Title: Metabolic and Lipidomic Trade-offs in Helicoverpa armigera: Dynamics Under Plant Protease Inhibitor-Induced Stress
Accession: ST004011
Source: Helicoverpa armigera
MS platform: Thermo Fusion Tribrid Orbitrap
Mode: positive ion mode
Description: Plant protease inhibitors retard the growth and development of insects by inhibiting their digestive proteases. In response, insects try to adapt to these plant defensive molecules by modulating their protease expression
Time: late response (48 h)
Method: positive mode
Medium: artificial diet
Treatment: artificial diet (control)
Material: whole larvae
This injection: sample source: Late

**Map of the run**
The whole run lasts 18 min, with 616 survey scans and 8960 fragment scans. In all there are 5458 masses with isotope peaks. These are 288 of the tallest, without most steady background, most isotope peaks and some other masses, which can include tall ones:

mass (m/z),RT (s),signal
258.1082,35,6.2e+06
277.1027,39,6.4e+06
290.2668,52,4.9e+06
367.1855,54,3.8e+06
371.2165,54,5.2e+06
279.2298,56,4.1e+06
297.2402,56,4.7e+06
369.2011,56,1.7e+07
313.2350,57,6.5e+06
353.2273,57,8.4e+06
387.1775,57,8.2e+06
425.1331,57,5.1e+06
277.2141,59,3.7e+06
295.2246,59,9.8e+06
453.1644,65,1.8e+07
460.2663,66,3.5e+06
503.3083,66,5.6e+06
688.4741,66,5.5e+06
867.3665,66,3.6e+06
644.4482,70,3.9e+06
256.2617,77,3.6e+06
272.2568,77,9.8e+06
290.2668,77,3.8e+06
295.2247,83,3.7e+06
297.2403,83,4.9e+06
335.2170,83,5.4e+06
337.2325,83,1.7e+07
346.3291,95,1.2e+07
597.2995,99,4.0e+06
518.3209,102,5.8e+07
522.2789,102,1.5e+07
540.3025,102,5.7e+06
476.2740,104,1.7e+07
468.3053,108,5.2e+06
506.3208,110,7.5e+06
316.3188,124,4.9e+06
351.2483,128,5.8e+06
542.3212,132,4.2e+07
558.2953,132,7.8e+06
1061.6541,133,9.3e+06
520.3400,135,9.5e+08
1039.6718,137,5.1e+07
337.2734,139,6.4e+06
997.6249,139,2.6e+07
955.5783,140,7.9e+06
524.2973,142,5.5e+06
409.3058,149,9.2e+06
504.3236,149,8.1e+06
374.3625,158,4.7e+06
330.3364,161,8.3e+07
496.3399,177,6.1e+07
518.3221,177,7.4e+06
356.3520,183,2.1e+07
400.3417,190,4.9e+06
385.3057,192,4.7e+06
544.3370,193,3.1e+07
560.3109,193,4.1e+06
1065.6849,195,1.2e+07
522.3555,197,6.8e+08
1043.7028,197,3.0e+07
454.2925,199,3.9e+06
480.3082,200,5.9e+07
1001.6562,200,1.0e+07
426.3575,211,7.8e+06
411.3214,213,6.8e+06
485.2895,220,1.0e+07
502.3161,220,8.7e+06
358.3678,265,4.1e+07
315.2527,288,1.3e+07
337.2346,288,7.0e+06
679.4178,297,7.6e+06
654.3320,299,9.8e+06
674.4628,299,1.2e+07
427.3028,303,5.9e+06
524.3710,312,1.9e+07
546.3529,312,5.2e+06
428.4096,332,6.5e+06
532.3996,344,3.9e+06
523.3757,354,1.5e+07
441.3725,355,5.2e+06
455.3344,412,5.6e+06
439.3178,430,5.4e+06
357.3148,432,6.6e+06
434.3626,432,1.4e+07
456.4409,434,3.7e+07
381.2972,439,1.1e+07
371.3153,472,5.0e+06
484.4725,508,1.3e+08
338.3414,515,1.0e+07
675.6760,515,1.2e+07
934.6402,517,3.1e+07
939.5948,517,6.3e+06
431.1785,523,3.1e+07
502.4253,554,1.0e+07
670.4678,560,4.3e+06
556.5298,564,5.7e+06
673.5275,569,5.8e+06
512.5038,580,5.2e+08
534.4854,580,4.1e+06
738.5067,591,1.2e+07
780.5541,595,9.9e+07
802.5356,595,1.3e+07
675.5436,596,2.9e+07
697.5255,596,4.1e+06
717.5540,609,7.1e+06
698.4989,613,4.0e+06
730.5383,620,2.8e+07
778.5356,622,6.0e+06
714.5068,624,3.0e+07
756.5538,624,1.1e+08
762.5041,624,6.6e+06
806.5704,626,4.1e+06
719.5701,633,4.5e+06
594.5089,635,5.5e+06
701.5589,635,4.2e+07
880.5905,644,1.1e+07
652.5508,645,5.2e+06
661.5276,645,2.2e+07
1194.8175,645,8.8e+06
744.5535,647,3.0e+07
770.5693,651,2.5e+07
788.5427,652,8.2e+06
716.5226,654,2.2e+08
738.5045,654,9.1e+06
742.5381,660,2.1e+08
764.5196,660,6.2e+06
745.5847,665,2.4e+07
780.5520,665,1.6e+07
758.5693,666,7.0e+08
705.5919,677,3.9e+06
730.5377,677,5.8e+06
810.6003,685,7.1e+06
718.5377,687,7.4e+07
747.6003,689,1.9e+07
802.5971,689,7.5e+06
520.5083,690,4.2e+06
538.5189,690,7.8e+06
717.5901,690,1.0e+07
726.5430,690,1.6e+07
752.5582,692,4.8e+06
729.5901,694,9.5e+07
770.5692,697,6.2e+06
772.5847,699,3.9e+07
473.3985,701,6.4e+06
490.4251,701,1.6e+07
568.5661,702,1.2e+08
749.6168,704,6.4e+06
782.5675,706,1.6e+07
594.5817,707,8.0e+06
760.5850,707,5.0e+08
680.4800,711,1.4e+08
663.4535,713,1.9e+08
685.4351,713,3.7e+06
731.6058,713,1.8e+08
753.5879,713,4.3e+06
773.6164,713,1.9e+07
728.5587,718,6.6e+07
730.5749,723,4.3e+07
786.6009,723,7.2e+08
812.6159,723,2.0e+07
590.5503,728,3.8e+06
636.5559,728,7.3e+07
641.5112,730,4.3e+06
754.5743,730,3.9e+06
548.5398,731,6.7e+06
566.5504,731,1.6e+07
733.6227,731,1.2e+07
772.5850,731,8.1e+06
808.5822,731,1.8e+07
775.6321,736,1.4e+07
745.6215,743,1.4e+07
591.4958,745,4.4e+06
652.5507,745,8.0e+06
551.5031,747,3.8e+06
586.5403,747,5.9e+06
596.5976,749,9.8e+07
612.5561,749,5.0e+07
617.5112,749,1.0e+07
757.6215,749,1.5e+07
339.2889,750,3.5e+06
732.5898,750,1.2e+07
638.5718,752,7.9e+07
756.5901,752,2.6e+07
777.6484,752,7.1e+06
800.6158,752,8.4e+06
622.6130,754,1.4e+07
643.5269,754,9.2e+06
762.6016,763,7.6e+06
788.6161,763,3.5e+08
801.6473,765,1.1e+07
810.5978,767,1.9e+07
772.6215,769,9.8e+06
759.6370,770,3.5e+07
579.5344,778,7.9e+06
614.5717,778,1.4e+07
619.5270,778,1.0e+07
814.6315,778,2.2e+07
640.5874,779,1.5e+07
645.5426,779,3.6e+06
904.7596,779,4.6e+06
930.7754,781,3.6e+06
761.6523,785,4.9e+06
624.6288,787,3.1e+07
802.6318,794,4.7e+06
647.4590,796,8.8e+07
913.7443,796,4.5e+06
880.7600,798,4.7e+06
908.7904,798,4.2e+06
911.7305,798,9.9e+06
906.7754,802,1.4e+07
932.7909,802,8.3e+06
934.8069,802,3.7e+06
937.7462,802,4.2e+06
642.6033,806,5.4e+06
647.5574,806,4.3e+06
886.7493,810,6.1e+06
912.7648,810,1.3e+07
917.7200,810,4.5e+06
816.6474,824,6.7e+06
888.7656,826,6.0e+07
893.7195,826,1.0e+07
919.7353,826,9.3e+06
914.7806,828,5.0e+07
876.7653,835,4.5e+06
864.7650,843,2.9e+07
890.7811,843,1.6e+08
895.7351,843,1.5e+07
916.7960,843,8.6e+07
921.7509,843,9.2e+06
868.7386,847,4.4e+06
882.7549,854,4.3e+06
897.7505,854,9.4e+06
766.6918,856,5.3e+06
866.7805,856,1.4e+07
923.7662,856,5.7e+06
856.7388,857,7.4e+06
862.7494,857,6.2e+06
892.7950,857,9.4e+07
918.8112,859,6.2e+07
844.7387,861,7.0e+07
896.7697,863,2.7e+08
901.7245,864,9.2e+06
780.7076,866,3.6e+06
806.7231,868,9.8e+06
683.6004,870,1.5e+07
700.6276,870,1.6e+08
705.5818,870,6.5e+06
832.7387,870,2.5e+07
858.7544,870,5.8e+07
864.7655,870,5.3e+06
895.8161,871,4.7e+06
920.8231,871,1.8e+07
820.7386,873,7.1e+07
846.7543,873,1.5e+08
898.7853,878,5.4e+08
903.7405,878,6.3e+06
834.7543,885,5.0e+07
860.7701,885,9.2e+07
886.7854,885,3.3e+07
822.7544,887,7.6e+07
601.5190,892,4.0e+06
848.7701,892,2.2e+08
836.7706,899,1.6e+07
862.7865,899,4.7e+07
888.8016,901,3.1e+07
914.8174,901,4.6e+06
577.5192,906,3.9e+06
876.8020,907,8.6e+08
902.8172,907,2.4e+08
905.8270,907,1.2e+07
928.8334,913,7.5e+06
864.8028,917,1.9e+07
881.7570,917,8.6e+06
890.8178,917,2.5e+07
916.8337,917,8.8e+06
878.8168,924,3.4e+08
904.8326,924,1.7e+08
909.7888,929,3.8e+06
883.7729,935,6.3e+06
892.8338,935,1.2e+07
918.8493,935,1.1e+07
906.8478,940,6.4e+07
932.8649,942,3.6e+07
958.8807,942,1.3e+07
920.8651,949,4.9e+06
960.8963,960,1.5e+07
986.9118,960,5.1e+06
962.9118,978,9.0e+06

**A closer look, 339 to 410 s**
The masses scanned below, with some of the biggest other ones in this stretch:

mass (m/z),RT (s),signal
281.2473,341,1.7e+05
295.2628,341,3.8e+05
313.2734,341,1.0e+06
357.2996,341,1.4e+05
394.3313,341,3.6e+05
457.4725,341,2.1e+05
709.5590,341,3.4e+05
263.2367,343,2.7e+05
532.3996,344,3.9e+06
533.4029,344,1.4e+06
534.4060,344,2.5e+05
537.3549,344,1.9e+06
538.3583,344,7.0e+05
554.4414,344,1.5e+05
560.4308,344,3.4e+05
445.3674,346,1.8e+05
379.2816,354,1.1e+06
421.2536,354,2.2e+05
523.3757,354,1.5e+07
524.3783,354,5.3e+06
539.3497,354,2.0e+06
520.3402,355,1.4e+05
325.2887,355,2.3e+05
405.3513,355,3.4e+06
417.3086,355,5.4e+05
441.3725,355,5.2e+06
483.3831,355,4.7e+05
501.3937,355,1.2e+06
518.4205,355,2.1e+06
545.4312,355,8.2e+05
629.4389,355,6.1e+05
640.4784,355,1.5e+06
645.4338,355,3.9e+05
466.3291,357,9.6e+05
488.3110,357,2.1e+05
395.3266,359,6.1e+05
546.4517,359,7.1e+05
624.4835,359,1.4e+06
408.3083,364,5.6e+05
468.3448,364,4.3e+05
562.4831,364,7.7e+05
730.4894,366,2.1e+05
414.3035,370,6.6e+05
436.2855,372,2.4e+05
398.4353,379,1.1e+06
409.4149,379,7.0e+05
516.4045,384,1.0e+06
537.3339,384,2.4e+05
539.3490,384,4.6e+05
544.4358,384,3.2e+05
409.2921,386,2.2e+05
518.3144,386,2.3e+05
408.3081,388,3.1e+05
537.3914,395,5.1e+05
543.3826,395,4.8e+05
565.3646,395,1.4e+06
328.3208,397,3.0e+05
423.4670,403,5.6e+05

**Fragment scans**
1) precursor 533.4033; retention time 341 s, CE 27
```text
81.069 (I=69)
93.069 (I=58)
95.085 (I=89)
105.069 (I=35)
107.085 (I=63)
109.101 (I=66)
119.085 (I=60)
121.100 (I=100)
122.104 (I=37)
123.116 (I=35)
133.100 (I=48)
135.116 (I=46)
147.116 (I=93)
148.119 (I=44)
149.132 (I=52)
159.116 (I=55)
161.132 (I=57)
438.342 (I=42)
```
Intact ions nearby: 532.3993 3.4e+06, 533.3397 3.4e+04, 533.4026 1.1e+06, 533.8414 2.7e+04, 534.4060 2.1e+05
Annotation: C32H54NO5+; most likely C32H50O5 as [M+NH4]+. No structure assigned. The selected precursor is its M+1 isotope peak.

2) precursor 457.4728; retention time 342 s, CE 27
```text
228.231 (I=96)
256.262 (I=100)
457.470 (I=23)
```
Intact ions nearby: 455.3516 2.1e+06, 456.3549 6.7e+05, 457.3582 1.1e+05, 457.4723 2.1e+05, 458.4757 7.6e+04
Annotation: Candidate ion formulas, none certain: C28H61N2O2+, score 0.70. Top candidate: [M+H]+ of C28H60N2O2. Under C28H61N2O2+: peaks explained: 256.262 C16H34NO+, 228.231 C14H30NO+. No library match.

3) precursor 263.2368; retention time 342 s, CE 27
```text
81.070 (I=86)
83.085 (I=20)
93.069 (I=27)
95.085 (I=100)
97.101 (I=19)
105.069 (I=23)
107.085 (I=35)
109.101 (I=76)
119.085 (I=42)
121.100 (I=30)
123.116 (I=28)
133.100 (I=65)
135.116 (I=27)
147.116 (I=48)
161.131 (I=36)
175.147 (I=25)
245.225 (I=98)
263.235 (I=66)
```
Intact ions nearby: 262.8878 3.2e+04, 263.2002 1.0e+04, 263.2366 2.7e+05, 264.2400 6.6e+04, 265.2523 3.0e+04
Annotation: Composition C18H31O+; not identified further. Likely class: Fatty Acyls.
Fragment ions:
  263.235 precursor
  245.225 C18H29+ loss of H2O
  175.147 C13H19+ loss of C5H12O
  161.131 C12H17+
  147.116 C11H15+
  135.116 C10H15+
  133.100 C10H13+
  123.116 C9H15+
  121.100 C9H13+
  119.085 C9H11+
  109.101 C8H13+
  107.085 C8H11+
  105.069 C8H9+
  97.101 C7H13+
  95.085 C7H11+
  93.069 C7H9+
  83.085 C6H11+
  81.070 C6H9+

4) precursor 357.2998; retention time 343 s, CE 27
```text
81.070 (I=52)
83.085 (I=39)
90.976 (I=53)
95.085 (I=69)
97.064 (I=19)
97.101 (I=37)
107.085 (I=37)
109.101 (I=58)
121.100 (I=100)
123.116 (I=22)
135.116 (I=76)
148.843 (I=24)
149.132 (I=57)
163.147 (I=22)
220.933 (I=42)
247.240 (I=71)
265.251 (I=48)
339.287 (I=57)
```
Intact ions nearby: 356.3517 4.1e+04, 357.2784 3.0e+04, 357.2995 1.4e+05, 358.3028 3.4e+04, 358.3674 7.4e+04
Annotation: C21H40O4, [M+H]+: MG 18:1 or an isomer (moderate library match). Compound class: monoacylglycerol.
Fragment ions:
  339.287 C21H39O3+ loss of H2O
  265.251 C18H33O+ loss of C3H8O3
  247.240 C18H31+
  163.147 C12H19+
  149.132 C11H17+
  135.116 C10H15+
  123.116 C9H15+
  121.100 C9H13+
  109.101 C8H13+
  107.085 C8H11+
  97.101 C7H13+
  97.064 C6H9O+
  95.085 C7H11+
  83.085 C6H11+
  81.070 C6H9+

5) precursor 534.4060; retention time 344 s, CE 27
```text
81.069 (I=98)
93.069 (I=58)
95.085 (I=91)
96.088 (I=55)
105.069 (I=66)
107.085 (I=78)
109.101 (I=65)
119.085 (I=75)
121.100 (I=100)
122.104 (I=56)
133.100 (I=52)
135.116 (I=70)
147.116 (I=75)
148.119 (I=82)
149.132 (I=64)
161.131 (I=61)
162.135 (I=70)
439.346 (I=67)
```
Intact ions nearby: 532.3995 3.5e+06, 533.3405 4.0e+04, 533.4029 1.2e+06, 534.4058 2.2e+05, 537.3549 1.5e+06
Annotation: C32H54NO5+; most likely C32H50O5 as [M+NH4]+. No structure assigned. The selected precursor is its M+2 isotope peak.

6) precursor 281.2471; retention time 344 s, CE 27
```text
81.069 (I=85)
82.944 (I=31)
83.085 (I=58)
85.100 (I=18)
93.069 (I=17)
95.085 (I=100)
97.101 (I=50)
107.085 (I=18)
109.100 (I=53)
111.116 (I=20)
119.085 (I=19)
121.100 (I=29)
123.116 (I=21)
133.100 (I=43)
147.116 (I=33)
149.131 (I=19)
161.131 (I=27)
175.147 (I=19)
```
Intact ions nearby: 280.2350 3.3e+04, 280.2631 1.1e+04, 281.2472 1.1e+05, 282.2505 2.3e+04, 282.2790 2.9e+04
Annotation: Composition C18H33O2+; not identified further. Likely class: Fatty Acyls.
Fragment ions:
  149.131 C11H17+
  147.116 C11H15+
  133.100 C10H13+
  123.116 C9H15+
  121.100 C9H13+
  119.085 C9H11+
  111.116 C8H15+
  109.100 C8H13+
  107.085 C8H11+
  97.101 C7H13+
  95.085 C7H11+
  93.069 C7H9+
  85.100 C6H13+
  83.085 C6H11+
  81.069 C6H9+

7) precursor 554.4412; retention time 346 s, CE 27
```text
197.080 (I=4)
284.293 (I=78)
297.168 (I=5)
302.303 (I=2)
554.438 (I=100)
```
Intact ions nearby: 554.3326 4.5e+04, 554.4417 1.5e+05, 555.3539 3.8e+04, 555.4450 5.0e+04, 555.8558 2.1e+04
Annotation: Formula only (level 4): ion C32H60NO6+; adduct uncertain.
Fragment ions:
  554.438 precursor
  297.168 C16H25O5+
  284.293 C18H38NO+
  197.080 C10H13O4+

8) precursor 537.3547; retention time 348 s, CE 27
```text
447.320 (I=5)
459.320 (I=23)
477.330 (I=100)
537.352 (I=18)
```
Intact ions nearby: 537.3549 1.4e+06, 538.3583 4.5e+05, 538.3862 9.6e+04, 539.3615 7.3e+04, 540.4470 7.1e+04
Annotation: Ion formula probably C32H50NaO5+.
Structure candidates for C32H50O5 [M+Na]+, most likely first:
  0.37 Alisol B 23-acetate, CC(=O)OC(CC(C)C1=C2CC(O)C3C4(C)CCC(=O)C(C)(C)C4CCC3(C)C2(C)CC1)C1OC1(C)C
  0.09 Integracide B, C=C(CCC(C)C1CC=C2C3=C(C(O)C(OC(C)=O)C21C)C1(C)CC(O)C(O)C(C)(C)C1CC3)C(C)C
  0.54 other
Fragment ions:
  537.352 precursor
  477.330 C30H46NaO3+ loss of C2H4O2
  459.320 C30H44NaO2+ loss of C2H6O3
  447.320 C29H44NaO2+ loss of C3H6O3

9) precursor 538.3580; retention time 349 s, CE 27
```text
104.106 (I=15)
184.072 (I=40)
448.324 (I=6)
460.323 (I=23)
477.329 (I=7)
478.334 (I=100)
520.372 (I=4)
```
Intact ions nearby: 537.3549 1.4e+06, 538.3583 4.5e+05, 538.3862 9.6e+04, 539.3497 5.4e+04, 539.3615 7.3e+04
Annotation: Mass differences fit C2H4O2 to 478.334. Low-mass fragments fit 104.106 C5H14NO+. No formula scored well. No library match.

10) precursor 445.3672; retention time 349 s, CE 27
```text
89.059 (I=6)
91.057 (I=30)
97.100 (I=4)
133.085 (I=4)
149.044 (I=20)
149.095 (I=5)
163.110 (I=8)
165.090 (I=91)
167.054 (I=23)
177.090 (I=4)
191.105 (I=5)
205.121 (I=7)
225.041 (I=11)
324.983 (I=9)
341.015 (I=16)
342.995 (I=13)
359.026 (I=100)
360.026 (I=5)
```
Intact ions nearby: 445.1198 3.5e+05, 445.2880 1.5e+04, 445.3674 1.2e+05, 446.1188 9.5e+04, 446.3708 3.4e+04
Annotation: Ion formula probably C29H49O3+. Some main peaks are unassigned, so the spectrum may be mixed. The spectrum may be mixed.

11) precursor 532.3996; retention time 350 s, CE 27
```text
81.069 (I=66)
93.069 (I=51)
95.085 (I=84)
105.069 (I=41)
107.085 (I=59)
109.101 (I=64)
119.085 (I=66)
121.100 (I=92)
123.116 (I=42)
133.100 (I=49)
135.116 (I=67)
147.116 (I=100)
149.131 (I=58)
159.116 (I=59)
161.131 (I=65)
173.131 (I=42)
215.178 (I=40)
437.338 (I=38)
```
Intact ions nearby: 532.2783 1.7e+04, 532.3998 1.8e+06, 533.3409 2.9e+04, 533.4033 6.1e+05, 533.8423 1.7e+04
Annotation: C32H54NO5+; most likely C32H50O5 as [M+NH4]+. No structure assigned.
Fragment ions:
  437.338 C30H45O2+
  215.178 C16H23+
  173.131 C13H17+
  161.131 C12H17+
  159.116 C12H15+
  149.131 C11H17+
  147.116 C11H15+
  135.116 C10H15+
  133.100 C10H13+
  123.116 C9H15+
  121.100 C9H13+
  119.085 C9H11+
  109.101 C8H13+
  107.085 C8H11+
  105.069 C8H9+
  95.085 C7H11+
  93.069 C7H9+
  81.069 C6H9+

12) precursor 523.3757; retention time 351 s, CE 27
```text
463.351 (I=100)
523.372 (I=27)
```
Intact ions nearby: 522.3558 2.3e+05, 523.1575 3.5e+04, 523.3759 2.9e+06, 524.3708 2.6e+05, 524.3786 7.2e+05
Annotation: C32H52NaO4+; most likely C32H52O4 as [M+Na]+. No structure assigned.
Fragment ions:
  523.372 precursor
  463.351 C30H48NaO2+ loss of C2H4O2

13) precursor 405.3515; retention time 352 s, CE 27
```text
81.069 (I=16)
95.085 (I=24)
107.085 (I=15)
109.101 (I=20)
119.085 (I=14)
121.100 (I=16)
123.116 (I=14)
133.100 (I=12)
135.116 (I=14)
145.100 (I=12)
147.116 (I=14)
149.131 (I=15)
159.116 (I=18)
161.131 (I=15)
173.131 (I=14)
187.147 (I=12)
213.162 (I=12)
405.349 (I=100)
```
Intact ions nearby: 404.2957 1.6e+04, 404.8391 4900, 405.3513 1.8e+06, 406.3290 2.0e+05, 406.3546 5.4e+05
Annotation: Composition C30H45+; not identified further.
Fragment ions:
  405.349 precursor
  213.162 C16H21+
  187.147 C14H19+
  173.131 C13H17+
  161.131 C12H17+
  159.116 C12H15+
  149.131 C11H17+
  147.116 C11H15+
  145.100 C11H13+
  135.116 C10H15+
  133.100 C10H13+
  123.116 C9H15+
  121.100 C9H13+
  119.085 C9H11+
  109.101 C8H13+
  107.085 C8H11+
  95.085 C7H11+
  81.069 C6H9+

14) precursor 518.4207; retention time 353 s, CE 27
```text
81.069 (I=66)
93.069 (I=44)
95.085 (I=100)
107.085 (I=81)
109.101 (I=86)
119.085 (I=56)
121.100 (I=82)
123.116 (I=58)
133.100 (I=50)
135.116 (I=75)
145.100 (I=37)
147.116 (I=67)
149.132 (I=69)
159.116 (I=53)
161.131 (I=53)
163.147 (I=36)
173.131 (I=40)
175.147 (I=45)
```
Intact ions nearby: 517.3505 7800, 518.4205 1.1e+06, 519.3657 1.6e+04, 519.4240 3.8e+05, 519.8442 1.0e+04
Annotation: Elutes with scan 12, and together they fit one molecule, C32H52O4, as [M+Na]+ there and [M+NH4]+ here. That would make the ion C32H56NO4+.
Fragment ions:
  175.147 C13H19+
  173.131 C13H17+
  163.147 C12H19+
  161.131 C12H17+
  159.116 C12H15+
  149.132 C11H17+
  147.116 C11H15+
  145.100 C11H13+
  135.116 C10H15+
  133.100 C10H13+
  123.116 C9H15+
  121.100 C9H13+
  119.085 C9H11+
  109.101 C8H13+
  107.085 C8H11+
  95.085 C7H11+
  93.069 C7H9+
  81.069 C6H9+

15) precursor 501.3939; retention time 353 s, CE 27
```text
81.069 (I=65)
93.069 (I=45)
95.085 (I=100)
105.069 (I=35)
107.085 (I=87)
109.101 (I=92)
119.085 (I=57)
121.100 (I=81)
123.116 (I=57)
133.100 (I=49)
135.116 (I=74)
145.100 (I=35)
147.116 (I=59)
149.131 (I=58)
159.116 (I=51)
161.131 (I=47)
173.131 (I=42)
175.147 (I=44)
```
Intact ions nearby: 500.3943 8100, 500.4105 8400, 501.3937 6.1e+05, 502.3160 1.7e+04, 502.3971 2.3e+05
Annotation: Appears at about the same time as scan 12, and the two masses fit one molecule, C32H52O4, as [M+Na]+ there and [M+H]+ here. So this ion is probably C32H53O4+.
Fragment ions:
  175.147 C13H19+
  173.131 C13H17+
  161.131 C12H17+
  159.116 C12H15+
  149.131 C11H17+
  147.116 C11H15+
  145.100 C11H13+
  135.116 C10H15+
  133.100 C10H13+
  123.116 C9H15+
  121.100 C9H13+
  119.085 C9H11+
  109.101 C8H13+
  107.085 C8H11+
  105.069 C8H9+
  95.085 C7H11+
  93.069 C7H9+
  81.069 C6H9+

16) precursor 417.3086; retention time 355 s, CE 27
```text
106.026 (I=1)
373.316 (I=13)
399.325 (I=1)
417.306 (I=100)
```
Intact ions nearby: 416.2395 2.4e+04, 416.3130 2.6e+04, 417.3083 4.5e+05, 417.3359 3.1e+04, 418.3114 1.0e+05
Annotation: Ion formula probably C23H42N2NaO3+.
Fragment ions:
  417.306 precursor
  373.316 C22H42N2NaO+ loss of CO2
  106.026 C4H5NNaO+

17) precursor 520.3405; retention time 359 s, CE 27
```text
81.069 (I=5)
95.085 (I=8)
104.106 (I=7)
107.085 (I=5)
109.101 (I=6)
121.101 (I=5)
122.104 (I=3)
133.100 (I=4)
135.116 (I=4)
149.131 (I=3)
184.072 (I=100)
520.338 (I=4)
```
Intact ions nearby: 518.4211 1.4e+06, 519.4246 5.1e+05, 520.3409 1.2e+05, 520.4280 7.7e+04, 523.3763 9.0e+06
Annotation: lysophosphatidylcholine; LPC 18:2; C26H50NO7P; [M+H]+.
Fragment ions:
  520.338 precursor
  184.072 C5H15NO4P+
  135.116 C10H15+
  121.101 C9H13+
  109.101 C8H13+
  107.085 C8H11+
  104.106 C5H14NO+
  95.085 C7H11+
  81.069 C6H9+

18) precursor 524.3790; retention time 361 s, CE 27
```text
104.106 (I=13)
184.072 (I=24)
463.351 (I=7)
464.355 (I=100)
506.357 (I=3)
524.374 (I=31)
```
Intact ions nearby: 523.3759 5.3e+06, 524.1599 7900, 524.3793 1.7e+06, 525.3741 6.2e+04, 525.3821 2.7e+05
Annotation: Composition C32H52NaO4+; not identified further. The selected precursor is its M+1 isotope peak.

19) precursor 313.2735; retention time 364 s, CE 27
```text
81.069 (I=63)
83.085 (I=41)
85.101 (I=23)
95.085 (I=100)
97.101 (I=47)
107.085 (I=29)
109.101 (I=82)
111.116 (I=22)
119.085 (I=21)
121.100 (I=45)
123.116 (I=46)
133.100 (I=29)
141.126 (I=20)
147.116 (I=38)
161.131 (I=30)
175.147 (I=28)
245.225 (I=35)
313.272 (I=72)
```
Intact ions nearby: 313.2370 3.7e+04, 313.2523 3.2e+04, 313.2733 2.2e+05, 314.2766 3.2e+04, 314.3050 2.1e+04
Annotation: Composition C19H37O3+; not identified further. Likely class: Fatty Acyls.
Structure candidates for C19H36O3 [M+H]+, most likely first:
  0.14 CCCCCCCCC1OC1CCCCCCCC(=O)OC
  0.86 other
Fragment ions:
  313.272 precursor
  245.225 C18H29+
  161.131 C12H17+
  147.116 C11H15+
  141.126 C9H17O+
  133.100 C10H13+
  123.116 C9H15+
  121.100 C9H13+
  119.085 C9H11+
  111.116 C8H15+
  109.101 C8H13+
  107.085 C8H11+
  97.101 C7H13+
  95.085 C7H11+
  85.101 C6H13+
  83.085 C6H11+
  81.069 C6H9+

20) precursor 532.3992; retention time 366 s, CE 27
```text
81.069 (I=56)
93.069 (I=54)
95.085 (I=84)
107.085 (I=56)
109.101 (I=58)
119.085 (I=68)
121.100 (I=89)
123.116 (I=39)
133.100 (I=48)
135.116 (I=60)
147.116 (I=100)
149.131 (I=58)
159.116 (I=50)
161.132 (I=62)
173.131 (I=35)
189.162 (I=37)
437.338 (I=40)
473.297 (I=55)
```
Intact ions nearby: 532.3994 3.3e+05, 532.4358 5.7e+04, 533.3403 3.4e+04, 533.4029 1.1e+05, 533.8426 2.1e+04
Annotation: Composition C32H54NO5+; not identified further.
Fragment ions:
  437.338 C30H45O2+
  189.162 C14H21+
  173.131 C13H17+
  161.132 C12H17+
  159.116 C12H15+
  149.131 C11H17+
  147.116 C11H15+
  135.116 C10H15+
  133.100 C10H13+
  123.116 C9H15+
  121.100 C9H13+
  119.085 C9H11+
  109.101 C8H13+
  107.085 C8H11+
  95.085 C7H11+
  93.069 C7H9+
  81.069 C6H9+

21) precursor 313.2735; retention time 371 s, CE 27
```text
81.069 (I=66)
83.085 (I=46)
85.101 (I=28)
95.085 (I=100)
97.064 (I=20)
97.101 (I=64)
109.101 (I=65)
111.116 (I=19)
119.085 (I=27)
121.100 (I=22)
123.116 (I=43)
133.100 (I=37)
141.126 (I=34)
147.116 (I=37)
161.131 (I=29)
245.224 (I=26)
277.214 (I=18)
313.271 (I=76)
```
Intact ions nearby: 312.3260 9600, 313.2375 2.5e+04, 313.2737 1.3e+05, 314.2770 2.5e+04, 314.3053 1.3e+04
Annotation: Composition C19H37O3+; not identified further. Likely class: Fatty Acyls.
Fragment ions:
  313.271 precursor
  245.224 C18H29+
  161.131 C12H17+
  147.116 C11H15+
  141.126 C9H17O+
  133.100 C10H13+
  123.116 C9H15+
  121.100 C9H13+
  119.085 C9H11+
  111.116 C8H15+
  109.101 C8H13+
  97.101 C7H13+
  97.064 C6H9O+
  95.085 C7H11+
  85.101 C6H13+
  83.085 C6H11+
  81.069 C6H9+

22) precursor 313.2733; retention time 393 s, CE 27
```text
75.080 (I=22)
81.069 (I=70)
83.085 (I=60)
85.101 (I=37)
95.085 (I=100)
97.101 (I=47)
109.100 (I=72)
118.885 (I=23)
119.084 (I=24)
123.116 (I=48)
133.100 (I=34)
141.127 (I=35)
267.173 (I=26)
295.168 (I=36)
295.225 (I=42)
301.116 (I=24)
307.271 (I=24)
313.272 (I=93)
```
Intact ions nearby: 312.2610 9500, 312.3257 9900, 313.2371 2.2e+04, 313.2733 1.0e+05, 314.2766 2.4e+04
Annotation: Composition C19H37O3+; not identified further.
Fragment ions:
  313.272 precursor
  141.127 C9H17O+
  133.100 C10H13+
  123.116 C9H15+
  119.084 C9H11+
  109.100 C8H13+
  97.101 C7H13+
  95.085 C7H11+
  85.101 C6H13+
  83.085 C6H11+
  81.069 C6H9+
  75.080 C4H11O+

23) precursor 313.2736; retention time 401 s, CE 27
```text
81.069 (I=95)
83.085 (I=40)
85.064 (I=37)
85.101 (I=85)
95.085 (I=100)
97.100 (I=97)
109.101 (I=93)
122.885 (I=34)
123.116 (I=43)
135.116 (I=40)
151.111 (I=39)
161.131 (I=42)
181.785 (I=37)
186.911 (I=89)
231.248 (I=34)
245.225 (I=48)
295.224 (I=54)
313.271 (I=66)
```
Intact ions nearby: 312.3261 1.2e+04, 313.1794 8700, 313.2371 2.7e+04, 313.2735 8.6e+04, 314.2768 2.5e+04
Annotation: Composition C19H37O3+; not identified further.
Fragment ions:
  313.271 precursor
  245.225 C18H29+
  161.131 C12H17+
  151.111 C10H15O+
  135.116 C10H15+
  123.116 C9H15+
  109.101 C8H13+
  97.100 C7H13+
  95.085 C7H11+
  85.101 C6H13+
  85.064 C5H9O+
  83.085 C6H11+
  81.069 C6H9+

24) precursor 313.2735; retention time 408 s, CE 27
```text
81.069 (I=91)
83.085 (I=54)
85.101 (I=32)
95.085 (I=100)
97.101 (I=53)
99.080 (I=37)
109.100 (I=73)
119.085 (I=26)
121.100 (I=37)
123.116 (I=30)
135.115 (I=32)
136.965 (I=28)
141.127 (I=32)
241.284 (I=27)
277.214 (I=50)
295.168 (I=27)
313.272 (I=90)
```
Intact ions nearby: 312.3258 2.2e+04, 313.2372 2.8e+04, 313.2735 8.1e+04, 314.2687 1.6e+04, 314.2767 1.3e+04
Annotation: Composition C19H37O3+; not identified further. Likely class: Fatty Acyls.
Fragment ions:
  313.272 precursor
  141.127 C9H17O+
  135.115 C10H15+
  123.116 C9H15+
  121.100 C9H13+
  119.085 C9H11+
  109.100 C8H13+
  99.080 C6H11O+
  97.101 C7H13+
  95.085 C7H11+
  85.101 C6H13+
  83.085 C6H11+
  81.069 C6H9+

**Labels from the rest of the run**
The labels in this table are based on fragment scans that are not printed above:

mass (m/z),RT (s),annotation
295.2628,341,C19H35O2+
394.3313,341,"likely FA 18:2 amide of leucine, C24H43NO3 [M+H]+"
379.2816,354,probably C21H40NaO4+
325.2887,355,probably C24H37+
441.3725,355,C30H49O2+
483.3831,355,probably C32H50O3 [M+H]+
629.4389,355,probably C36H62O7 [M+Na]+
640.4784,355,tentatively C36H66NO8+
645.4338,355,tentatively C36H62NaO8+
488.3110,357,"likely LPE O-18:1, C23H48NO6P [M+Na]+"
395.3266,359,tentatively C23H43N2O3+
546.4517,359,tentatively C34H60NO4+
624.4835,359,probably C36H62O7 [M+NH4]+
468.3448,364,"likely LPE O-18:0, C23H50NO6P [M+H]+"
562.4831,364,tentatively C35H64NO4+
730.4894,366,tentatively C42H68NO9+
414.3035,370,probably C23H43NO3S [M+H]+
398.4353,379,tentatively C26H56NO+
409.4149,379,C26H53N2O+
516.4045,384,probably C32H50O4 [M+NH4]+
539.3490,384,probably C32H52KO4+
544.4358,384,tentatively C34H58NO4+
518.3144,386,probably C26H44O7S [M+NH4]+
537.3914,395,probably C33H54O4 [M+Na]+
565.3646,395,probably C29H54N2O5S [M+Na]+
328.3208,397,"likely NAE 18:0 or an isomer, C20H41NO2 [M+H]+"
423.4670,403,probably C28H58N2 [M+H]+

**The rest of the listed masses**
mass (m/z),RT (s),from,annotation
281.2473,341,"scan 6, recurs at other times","C18H33O2+ (perhaps background, or a peak's tail)"
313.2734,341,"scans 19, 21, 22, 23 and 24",C19H37O3+
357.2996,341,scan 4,"tentatively MG 18:1 or an isomer, C21H40O4 [M+H]+"
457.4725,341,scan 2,unlabelled
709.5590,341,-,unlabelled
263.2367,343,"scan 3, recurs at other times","C18H31O+ (perhaps background, or a peak's tail)"
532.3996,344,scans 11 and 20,probably C32H50O5 [M+NH4]+
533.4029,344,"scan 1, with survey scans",probably an isotope peak of 532.3996
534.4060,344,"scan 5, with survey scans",probably an isotope peak of 532.3996
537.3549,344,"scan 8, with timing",probably [M+Na]+ of the molecule that gives 532.3996 (C32H50O5)
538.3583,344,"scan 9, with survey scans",probably an isotope peak of 537.3549
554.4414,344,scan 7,C32H60NO6+
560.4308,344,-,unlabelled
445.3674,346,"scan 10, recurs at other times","tentatively C29H49O3+ (the spectrum may be mixed) (perhaps background, or a peak's tail)"
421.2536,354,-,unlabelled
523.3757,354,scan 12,probably C32H52O4 [M+Na]+
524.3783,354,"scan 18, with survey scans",probably an isotope peak of 523.3757
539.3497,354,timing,probably [M+K]+ of the molecule that gives 523.3757 (C32H52O4)
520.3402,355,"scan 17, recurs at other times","LPC 18:2, C26H50NO7P [M+H]+ (perhaps background, or a peak's tail)"
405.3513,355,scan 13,C30H45+
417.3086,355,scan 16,tentatively C23H42N2NaO3+
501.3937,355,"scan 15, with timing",probably [M+H]+ of the molecule that gives 523.3757 (C32H52O4)
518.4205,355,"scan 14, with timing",probably [M+NH4]+ of the molecule that gives 523.3757 (C32H52O4)
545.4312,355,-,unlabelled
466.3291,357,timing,probably [M+H]+ of the molecule that gives 488.3110 (likely LPE O-18:1)
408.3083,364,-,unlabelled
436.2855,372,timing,probably [M+Na]+ of the molecule that gives 414.3035 (C23H43NO3S)
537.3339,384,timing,probably [M+K]+ of the molecule that gives 516.4045 (C32H50O4)
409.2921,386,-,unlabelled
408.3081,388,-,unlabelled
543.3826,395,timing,probably [M+H]+ of the molecule that gives 565.3646 (C29H54N2O5S)

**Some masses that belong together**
- At 344 s, 2 masses probably come from one molecule, C32H50O5: 532.3996 [M+NH4]+ and 537.3549 [M+Na]+.
- At 354 s, 4 masses probably come from one molecule, C32H52O4: 523.3757 [M+Na]+, 501.3937 [M+H]+, 518.4205 [M+NH4]+ and 539.3497 [M+K]+.
- At 357 s, 2 masses probably come from one molecule, likely LPE O-18:1 (C23H48NO6P): 488.3110 [M+Na]+ and 466.3291 [M+H]+.
- At 370 s, 2 masses probably come from one molecule, C23H43NO3S: 414.3035 [M+H]+ and 436.2855 [M+Na]+.
- At 384 s, 2 masses probably come from one molecule, C32H50O4: 516.4045 [M+NH4]+ and 537.3339 [M+K]+.
- At 395 s, 2 masses probably come from one molecule, C29H54N2O5S: 565.3646 [M+Na]+ and 543.3826 [M+H]+.